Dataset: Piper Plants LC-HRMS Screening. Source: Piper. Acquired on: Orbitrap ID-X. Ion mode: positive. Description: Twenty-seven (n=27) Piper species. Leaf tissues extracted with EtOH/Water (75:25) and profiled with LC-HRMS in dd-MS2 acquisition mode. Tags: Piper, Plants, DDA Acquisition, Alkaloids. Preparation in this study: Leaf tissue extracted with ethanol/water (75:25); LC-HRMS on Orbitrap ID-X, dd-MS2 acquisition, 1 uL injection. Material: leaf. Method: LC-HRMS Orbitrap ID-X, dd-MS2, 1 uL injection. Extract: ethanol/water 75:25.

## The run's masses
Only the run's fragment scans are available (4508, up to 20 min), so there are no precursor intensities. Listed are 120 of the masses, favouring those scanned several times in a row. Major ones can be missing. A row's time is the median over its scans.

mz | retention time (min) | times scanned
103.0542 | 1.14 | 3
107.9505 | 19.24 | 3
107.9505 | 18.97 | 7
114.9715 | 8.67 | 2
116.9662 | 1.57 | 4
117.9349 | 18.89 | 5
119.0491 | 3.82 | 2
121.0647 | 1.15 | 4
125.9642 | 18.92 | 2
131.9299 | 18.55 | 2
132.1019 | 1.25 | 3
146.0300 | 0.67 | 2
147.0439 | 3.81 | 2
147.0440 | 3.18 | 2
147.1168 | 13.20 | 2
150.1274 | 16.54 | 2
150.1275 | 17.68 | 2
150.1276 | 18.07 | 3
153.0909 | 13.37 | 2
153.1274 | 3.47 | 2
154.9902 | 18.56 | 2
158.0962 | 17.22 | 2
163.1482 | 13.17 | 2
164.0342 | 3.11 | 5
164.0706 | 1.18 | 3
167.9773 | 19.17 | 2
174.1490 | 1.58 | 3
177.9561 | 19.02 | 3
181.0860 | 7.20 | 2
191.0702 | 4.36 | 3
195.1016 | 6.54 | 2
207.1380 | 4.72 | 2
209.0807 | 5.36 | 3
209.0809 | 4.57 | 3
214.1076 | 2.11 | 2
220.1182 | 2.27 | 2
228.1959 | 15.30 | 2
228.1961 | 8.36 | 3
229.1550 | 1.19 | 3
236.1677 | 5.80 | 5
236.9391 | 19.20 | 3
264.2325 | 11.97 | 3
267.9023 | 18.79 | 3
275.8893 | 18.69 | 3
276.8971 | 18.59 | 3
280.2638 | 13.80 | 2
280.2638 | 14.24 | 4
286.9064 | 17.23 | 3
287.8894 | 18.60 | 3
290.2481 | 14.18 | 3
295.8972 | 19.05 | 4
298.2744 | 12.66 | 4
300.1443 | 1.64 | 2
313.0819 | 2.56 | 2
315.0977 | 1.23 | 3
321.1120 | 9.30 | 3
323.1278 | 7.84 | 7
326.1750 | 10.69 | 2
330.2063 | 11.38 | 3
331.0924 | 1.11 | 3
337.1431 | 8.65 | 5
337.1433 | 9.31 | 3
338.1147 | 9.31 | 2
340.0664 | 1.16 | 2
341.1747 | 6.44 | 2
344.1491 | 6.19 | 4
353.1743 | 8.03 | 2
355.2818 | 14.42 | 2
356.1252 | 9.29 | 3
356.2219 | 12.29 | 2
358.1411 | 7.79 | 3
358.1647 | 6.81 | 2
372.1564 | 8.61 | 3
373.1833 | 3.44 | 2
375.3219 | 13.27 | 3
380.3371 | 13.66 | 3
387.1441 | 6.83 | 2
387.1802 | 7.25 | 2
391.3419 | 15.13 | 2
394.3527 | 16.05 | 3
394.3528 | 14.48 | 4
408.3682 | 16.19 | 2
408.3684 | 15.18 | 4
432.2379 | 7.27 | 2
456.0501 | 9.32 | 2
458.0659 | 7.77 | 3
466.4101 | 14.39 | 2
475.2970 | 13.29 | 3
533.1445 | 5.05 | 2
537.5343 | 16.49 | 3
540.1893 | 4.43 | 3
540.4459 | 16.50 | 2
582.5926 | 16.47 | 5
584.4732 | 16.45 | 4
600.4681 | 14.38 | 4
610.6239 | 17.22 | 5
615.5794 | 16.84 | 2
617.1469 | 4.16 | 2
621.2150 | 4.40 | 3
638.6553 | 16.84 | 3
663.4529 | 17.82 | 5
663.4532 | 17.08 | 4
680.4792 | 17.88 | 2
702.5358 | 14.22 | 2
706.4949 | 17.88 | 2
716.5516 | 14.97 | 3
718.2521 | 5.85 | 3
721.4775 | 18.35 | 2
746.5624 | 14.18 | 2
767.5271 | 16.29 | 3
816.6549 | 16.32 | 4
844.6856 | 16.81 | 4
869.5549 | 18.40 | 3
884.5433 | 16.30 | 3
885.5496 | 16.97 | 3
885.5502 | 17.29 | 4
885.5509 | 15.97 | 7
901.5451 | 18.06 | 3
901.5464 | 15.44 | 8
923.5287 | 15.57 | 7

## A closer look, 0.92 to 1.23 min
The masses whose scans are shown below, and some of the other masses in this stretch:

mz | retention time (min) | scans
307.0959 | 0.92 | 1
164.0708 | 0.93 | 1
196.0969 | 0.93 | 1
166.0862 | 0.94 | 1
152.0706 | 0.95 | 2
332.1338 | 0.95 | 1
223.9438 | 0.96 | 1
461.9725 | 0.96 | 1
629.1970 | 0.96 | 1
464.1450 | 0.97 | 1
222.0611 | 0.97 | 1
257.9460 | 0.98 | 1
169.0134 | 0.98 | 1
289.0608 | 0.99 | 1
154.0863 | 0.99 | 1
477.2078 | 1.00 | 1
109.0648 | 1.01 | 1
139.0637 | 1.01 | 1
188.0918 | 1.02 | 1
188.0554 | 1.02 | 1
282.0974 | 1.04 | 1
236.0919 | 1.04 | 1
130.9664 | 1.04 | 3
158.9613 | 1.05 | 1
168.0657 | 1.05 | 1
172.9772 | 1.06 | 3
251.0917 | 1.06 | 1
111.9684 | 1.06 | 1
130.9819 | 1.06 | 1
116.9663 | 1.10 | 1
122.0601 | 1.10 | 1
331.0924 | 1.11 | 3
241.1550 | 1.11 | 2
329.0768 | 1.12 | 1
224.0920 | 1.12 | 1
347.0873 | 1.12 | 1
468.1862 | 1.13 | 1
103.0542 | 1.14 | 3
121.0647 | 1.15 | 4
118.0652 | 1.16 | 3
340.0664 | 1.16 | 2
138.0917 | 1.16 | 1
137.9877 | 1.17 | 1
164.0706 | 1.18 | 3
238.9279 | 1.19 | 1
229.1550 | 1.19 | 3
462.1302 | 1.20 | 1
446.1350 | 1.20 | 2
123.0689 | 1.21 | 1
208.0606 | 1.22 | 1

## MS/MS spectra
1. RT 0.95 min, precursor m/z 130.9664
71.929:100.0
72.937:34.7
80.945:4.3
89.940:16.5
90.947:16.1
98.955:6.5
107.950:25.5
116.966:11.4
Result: Reads as inorganic or metal-containing ion.

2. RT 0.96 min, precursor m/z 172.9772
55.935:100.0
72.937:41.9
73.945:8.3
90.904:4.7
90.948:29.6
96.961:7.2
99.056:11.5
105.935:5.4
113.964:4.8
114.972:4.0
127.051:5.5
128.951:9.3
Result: Reads as inorganic or metal-containing ion.

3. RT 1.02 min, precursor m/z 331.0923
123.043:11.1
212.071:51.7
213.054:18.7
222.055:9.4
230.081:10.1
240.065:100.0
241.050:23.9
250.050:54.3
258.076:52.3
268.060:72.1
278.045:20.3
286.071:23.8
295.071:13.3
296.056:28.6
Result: Ion C16H15N2O6+, likely [M+H]+ of C16H14N2O6; structure open.
Assigned peaks: 123.043 C7H7O2+ | 212.071 C13H10NO2+ | 213.054 C13H9O3+ | 222.055 C14H8NO2+ | 230.081 C13H12NO3+ | 240.065 C14H10NO3+ loss of C2H5NO3 | 241.050 C14H9O4+ loss of C2H6N2O2 | 250.050 C15H8NO3+ | 258.076 C14H12NO4+ loss of C2H3NO2 | 268.060 C15H10NO4+ loss of CH5NO2 | 286.071 C15H12NO5+ loss of CH3NO | 295.071 C16H11N2O4+ loss of 2 H2O | 296.056 C16H10NO5+ loss of H2O + NH3

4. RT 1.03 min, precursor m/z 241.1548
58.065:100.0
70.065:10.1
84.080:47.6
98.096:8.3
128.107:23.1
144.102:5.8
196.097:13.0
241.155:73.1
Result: Composition C12H21N2O3+; not identified further. Likely class: Carboxylic acids and derivatives.
Assigned peaks: 58.065 C3H8N+ | 70.065 C4H8N+ | 84.080 C5H10N+ | 98.096 C6H12N+ | 128.107 C7H14NO+ | 144.102 C7H14NO2+ loss of C5H7NO | 196.097 C10H14NO3+ loss of C2H7N | 241.155 C12H21N2O3+ precursor

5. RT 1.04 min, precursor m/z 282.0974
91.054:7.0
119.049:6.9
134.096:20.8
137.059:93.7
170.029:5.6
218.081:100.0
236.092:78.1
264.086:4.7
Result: Ion C13H16NO6+, likely [M+H]+ of C13H15NO6; structure open.
Candidates for C13H15NO6 [M+H]+, with the chance of each: 0.09 O=C(O)CCC(=NCCc1ccc(O)c(O)c1)C(=O)O (in silico) | 0.08 O=C(O)C(Cc1ccc(O)c(O)c1)N1CC(O)CC1=O | 0.04 O=C(CCC(=O)C(=O)O)NCCc1ccc(O)c(O)c1 (in silico) | 0.03 C=CC1=C(C=CO)C(=O)N(C(CCC(=O)O)C(=O)O)C1 | 0.76 none of these
Assigned peaks: 91.054 C7H7+ | 119.049 C8H7O+ | 134.096 C9H12N+ | 137.059 C8H9O2+ | 218.081 C12H12NO3+ loss of CH2O2 + H2O | 236.092 C12H14NO4+ loss of CH2O2 | 264.086 C13H14NO5+ loss of H2O

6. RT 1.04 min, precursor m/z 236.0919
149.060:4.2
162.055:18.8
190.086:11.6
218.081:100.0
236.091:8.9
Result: Composition C12H14NO4+; not identified further.
Assigned peaks: 149.060 C9H9O2+ loss of C3H5NO2 | 162.055 C9H8NO2+ loss of C3H6O2 | 190.086 C11H12NO2+ loss of CH2O2 | 218.081 C12H12NO3+ loss of H2O | 236.091 C12H14NO4+ precursor

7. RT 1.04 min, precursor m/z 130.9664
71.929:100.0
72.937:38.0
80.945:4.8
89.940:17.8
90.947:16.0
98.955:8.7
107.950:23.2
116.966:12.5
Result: Reads as inorganic or metal-containing ion.

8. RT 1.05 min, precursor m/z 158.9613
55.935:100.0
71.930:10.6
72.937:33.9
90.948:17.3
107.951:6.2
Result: Reads as salt cluster ion.

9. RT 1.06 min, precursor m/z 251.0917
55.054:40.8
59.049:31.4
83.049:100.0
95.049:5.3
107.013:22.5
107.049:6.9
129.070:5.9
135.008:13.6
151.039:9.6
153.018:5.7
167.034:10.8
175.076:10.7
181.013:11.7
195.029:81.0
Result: Ion C13H15O5+, likely [M+H]+ of C13H14O5; structure open.
Candidates for C13H14O5 [M+H]+, with the chance of each: 0.17 Cyclolanceaefolic acid methyl ester, COC(=O)c1cc(O)c2c(c1)C(=O)CC(C)(C)O2 | 0.09 lanceaefolic acid methyl ester, COC(=O)c1cc(O)c(O)c(C(=O)C=C(C)C)c1 | 0.08 COC(=O)c1cc(O)cc2c1C(=O)CC(C)(C)O2 | 0.66 none of these
Assigned peaks: 55.054 C4H7+ | 59.049 C3H7O+ | 83.049 C5H7O+ | 95.049 C6H7O+ | 107.049 C7H7O+ | 129.070 C10H9+ | 151.039 C8H7O3+ | 153.018 C7H5O4+ loss of C6H10O | 167.034 C8H7O4+ loss of C5H8O | 175.076 C11H11O2+ loss of C2H4O3 | 181.013 C8H5O5+ loss of C5H10 | 195.029 C9H7O5+ loss of C4H8

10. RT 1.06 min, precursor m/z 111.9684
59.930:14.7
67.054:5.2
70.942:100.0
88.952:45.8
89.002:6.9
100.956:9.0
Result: Reads as inorganic or metal-containing ion.

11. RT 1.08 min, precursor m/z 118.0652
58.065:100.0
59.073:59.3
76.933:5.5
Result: Composition C8H8N+; not identified further.

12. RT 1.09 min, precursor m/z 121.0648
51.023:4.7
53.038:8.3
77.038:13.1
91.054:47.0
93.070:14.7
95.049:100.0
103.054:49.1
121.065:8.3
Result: Composition C8H9O+; not identified further.
Assigned peaks: 51.023 C4H3+ loss of C4H6O | 53.038 C4H5+ loss of C4H4O | 77.038 C6H5+ loss of C2H4O | 91.054 C7H7+ loss of CH2O | 93.070 C7H9+ loss of CO | 95.049 C6H7O+ loss of C2H2 | 103.054 C8H7+ loss of H2O | 121.065 C8H9O+ precursor

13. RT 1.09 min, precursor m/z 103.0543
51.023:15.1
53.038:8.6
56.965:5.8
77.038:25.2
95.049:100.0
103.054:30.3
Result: Composition C8H7+; not identified further. Some main peaks are unassigned, so the spectrum may be mixed.

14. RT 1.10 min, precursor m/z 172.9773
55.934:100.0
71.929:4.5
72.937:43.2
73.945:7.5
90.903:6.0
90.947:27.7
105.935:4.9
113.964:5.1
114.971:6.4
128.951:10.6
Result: Reads as inorganic or metal-containing ion.

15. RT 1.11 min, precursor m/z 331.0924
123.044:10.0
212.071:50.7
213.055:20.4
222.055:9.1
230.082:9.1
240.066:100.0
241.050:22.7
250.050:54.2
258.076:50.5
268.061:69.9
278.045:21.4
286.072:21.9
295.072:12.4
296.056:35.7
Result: Ion C16H15N2O6+, likely [M+H]+ of C16H14N2O6; structure open.
Assigned peaks: 123.044 C7H7O2+ | 212.071 C13H10NO2+ | 213.055 C13H9O3+ | 222.055 C14H8NO2+ | 230.082 C13H12NO3+ | 240.066 C14H10NO3+ loss of C2H5NO3 | 241.050 C14H9O4+ loss of C2H6N2O2 | 250.050 C15H8NO3+ | 258.076 C14H12NO4+ loss of C2H3NO2 | 268.061 C15H10NO4+ loss of CH5NO2 | 286.072 C15H12NO5+ loss of CH3NO | 295.072 C16H11N2O4+ loss of 2 H2O | 296.056 C16H10NO5+ loss of H2O + NH3

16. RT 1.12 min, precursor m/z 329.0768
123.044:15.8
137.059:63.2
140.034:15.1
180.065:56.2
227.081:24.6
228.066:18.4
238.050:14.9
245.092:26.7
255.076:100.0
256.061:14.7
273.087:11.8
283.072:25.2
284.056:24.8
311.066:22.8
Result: Ion C16H13N2O6+, likely [M+H]+ of C16H12N2O6; structure open.
Assigned peaks: 123.044 C7H7O2+ | 137.059 C8H9O2+ | 140.034 C6H6NO3+ | 227.081 C13H11N2O2+ | 228.066 C13H10NO3+ | 238.050 C14H8NO3+ loss of C2H5NO3 | 245.092 C13H13N2O3+ loss of C3O3 | 255.076 C14H11N2O3+ loss of C2H2O3 | 256.061 C14H10NO4+ loss of C2H3NO2 | 273.087 C14H13N2O4+ loss of C2O2 | 283.072 C15H11N2O4+ loss of CH2O2 | 284.056 C15H10NO5+ loss of CH3NO | 311.066 C16H11N2O5+ loss of H2O

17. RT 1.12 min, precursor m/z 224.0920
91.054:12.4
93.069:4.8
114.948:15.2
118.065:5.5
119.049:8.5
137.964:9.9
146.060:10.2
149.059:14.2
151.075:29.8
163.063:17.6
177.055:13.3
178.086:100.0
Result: Ion C11H14NO4+, likely [M+H]+ of C11H13NO4; structure open.
Candidates for C11H13NO4 [M+H]+, with the chance of each: 0.11 COc1cc2c(cc1O)C(C(=O)O)NCC2 | 0.10 CC1(C(=O)O)NCCc2cc(O)c(O)cc21 | 0.08 COc1cc2c(cc1O)CNC(C(=O)O)C2 | 0.04 COc1cc2c(cc1O)CCNC2C(=O)O (in silico) | 0.67 none of these
Assigned peaks: 91.054 C7H7+ | 93.069 C7H9+ | 118.065 C8H8N+ | 119.049 C8H7O+ | 146.060 C9H8NO+ loss of C2H6O3 | 149.059 C9H9O2+ loss of C2H5NO2 | 151.075 C9H11O2+ loss of C2H3NO2 | 163.063 C9H9NO2+• | 177.055 C10H9O3+ loss of CH5NO | 178.086 C10H12NO2+ loss of CH2O2

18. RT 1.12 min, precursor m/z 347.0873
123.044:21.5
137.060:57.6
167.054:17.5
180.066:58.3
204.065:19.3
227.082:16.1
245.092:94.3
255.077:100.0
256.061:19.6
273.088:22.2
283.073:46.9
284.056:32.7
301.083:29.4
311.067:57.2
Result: Ion C16H15N2O7+, likely [M+H]+ of C16H14N2O7; structure open.
Assigned peaks: 123.044 C7H7O2+ | 137.060 C8H9O2+ | 180.066 C9H10NO3+ | 204.065 C11H10NO3+ | 227.082 C13H11N2O2+ | 245.092 C13H13N2O3+ | 255.077 C14H11N2O3+ loss of C2H4O4 | 311.067 C16H11N2O5+ loss of 2 H2O

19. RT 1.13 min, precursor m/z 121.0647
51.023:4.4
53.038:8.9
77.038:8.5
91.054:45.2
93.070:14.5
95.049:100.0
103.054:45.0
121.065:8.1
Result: Composition C8H9O+; not identified further.
Assigned peaks: 51.023 C4H3+ loss of C4H6O | 53.038 C4H5+ loss of C4H4O | 77.038 C6H5+ loss of C2H4O | 91.054 C7H7+ loss of CH2O | 93.070 C7H9+ loss of CO | 95.049 C6H7O+ loss of C2H2 | 103.054 C8H7+ loss of H2O | 121.065 C8H9O+ precursor

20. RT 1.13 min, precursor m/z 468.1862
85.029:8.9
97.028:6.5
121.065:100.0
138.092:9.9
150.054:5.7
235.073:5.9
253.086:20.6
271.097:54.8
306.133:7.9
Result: Ion formula probably C22H30NO10+.
Assigned peaks: 85.029 C4H5O2+ | 97.028 C5H5O2+ | 121.065 C8H9O+ | 150.054 C8H8NO2+ | 253.086 C16H13O3+ | 271.097 C16H15O4+ | 306.133 C16H20NO5+

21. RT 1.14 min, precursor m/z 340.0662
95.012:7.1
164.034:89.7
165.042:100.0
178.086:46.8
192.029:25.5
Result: Ion formula probably C14H14NO9+.
Assigned peaks: 95.012 C5H3O2+ | 164.034 C8H6NO3+ | 165.042 C8H7NO3+• | 178.086 C10H12NO2+ | 192.029 C9H6NO4+

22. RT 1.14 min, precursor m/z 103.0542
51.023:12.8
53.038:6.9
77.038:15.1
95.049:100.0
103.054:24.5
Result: Composition C8H7+; not identified further. Some main peaks are unassigned, so the spectrum may be mixed.

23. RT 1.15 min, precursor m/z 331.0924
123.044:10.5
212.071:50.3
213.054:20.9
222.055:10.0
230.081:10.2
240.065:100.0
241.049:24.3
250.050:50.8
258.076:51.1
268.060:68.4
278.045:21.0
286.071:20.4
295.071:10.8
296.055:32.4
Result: Ion C16H15N2O6+, likely [M+H]+ of C16H14N2O6; structure open.
Assigned peaks: 123.044 C7H7O2+ | 212.071 C13H10NO2+ | 213.054 C13H9O3+ | 222.055 C14H8NO2+ | 230.081 C13H12NO3+ | 240.065 C14H10NO3+ loss of C2H5NO3 | 241.049 C14H9O4+ loss of C2H6N2O2 | 250.050 C15H8NO3+ | 258.076 C14H12NO4+ loss of C2H3NO2 | 268.060 C15H10NO4+ loss of CH5NO2 | 286.071 C15H12NO5+ loss of CH3NO | 295.071 C16H11N2O4+ loss of 2 H2O | 296.055 C16H10NO5+ loss of H2O + NH3

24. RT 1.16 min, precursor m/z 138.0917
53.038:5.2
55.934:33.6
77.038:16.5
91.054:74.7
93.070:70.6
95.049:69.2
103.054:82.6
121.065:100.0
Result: Composition C8H12NO+; not identified further.
Assigned peaks: 53.038 C4H5+ loss of C4H7NO | 77.038 C6H5+ loss of C2H7NO | 91.054 C7H7+ loss of CH5NO | 93.070 C7H9+ loss of CH3NO | 95.049 C6H7O+ loss of C2H5N | 103.054 C8H7+ loss of H2O + NH3 | 121.065 C8H9O+ loss of NH3

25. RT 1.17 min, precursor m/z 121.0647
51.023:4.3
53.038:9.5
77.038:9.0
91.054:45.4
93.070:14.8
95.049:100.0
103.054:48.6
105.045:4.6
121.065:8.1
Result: Composition C8H9O+; not identified further.
Assigned peaks: 51.023 C4H3+ loss of C4H6O | 53.038 C4H5+ loss of C4H4O | 77.038 C6H5+ loss of C2H4O | 91.054 C7H7+ loss of CH2O | 93.070 C7H9+ loss of CO | 95.049 C6H7O+ loss of C2H2 | 103.054 C8H7+ loss of H2O | 121.065 C8H9O+ precursor

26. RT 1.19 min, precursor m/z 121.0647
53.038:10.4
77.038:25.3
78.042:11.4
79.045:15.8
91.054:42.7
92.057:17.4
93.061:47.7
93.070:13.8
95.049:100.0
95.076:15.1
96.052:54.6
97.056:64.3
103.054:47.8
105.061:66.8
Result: Composition C8H9O+; not identified further. Some main peaks are unassigned, so the spectrum may be mixed.

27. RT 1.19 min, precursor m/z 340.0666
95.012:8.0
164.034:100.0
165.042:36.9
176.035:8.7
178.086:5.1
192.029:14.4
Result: Ion formula probably C14H14NO9+.
Assigned peaks: 95.012 C5H3O2+ | 164.034 C8H6NO3+ | 165.042 C8H7NO3+• | 176.035 C9H6NO3+ | 178.086 C10H12NO2+ | 192.029 C9H6NO4+

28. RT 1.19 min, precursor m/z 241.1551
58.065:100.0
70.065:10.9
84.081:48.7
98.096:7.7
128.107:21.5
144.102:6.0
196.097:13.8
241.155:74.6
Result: Composition C12H21N2O3+; not identified further. Likely class: Carboxylic acids and derivatives.
Assigned peaks: 58.065 C3H8N+ | 70.065 C4H8N+ | 84.081 C5H10N+ | 98.096 C6H12N+ | 128.107 C7H14NO+ | 144.102 C7H14NO2+ loss of C5H7NO | 196.097 C10H14NO3+ loss of C2H7N | 241.155 C12H21N2O3+ precursor

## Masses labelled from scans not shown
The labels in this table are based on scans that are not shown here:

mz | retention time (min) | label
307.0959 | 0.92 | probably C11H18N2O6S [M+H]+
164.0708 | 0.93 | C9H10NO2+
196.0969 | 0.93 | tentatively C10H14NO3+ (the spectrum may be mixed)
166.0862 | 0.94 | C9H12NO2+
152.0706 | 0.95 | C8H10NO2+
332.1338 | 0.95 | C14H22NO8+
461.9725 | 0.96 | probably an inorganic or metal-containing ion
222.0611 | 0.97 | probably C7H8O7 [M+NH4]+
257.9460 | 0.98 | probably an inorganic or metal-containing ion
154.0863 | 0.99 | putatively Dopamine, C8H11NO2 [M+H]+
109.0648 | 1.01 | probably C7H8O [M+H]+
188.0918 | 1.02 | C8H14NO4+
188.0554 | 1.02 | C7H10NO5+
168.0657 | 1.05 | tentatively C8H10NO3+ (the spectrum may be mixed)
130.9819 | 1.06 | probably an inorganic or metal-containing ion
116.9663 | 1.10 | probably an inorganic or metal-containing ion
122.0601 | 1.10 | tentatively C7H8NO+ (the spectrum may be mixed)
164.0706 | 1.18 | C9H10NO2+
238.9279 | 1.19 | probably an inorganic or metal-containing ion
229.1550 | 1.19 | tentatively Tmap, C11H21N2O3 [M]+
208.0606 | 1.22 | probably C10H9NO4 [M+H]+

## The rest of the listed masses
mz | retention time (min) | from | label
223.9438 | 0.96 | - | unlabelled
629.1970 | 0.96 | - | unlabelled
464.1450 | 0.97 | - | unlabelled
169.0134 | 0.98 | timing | probably [M+H-2H2O]+ of the molecule that gives 222.0611 (C7H8O7)
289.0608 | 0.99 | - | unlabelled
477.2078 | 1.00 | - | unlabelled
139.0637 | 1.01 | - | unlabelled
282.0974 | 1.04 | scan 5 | probably C13H15NO6 [M+H]+
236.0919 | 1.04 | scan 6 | C12H14NO4+
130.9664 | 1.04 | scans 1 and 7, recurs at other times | probably an inorganic or metal-containing ion (perhaps background, or a peak's tail)
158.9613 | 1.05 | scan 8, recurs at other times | probably a salt cluster ion (perhaps background, or a peak's tail)
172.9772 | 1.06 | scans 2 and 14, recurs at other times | probably an inorganic or metal-containing ion (perhaps background, or a peak's tail)
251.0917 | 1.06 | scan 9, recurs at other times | probably C13H14O5 [M+H]+ (perhaps background, or a peak's tail)
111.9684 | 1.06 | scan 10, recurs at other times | probably an inorganic or metal-containing ion (perhaps background, or a peak's tail)
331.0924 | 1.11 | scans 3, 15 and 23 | probably C16H14N2O6 [M+H]+
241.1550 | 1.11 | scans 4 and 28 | C12H21N2O3+
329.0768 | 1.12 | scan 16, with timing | probably [M+H-H2O]+ of the molecule that gives 347.0873 (C16H14N2O7)
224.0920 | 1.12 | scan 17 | probably C11H13NO4 [M+H]+
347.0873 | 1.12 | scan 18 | probably C16H14N2O7 [M+H]+
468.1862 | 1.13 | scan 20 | tentatively C22H30NO10+
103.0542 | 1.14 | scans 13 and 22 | probably C8H7+ (the spectrum may be mixed)
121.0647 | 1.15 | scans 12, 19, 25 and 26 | C8H9O+
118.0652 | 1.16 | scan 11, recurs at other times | probably C8H8N+ (perhaps background, or a peak's tail)
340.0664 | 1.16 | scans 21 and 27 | tentatively C14H14NO9+
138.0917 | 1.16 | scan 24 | C8H12NO+
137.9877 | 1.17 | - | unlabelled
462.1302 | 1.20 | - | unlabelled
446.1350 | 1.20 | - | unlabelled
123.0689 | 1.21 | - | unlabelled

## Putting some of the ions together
- At 0.97 min, 2 masses probably come from one molecule, C7H8O7: 222.0611 [M+NH4]+ and 169.0134 [M+H-2H2O]+.
- At 1.12 min, 2 masses probably come from one molecule, C16H14N2O7: 347.0873 [M+H]+ and 329.0768 [M+H-H2O]+.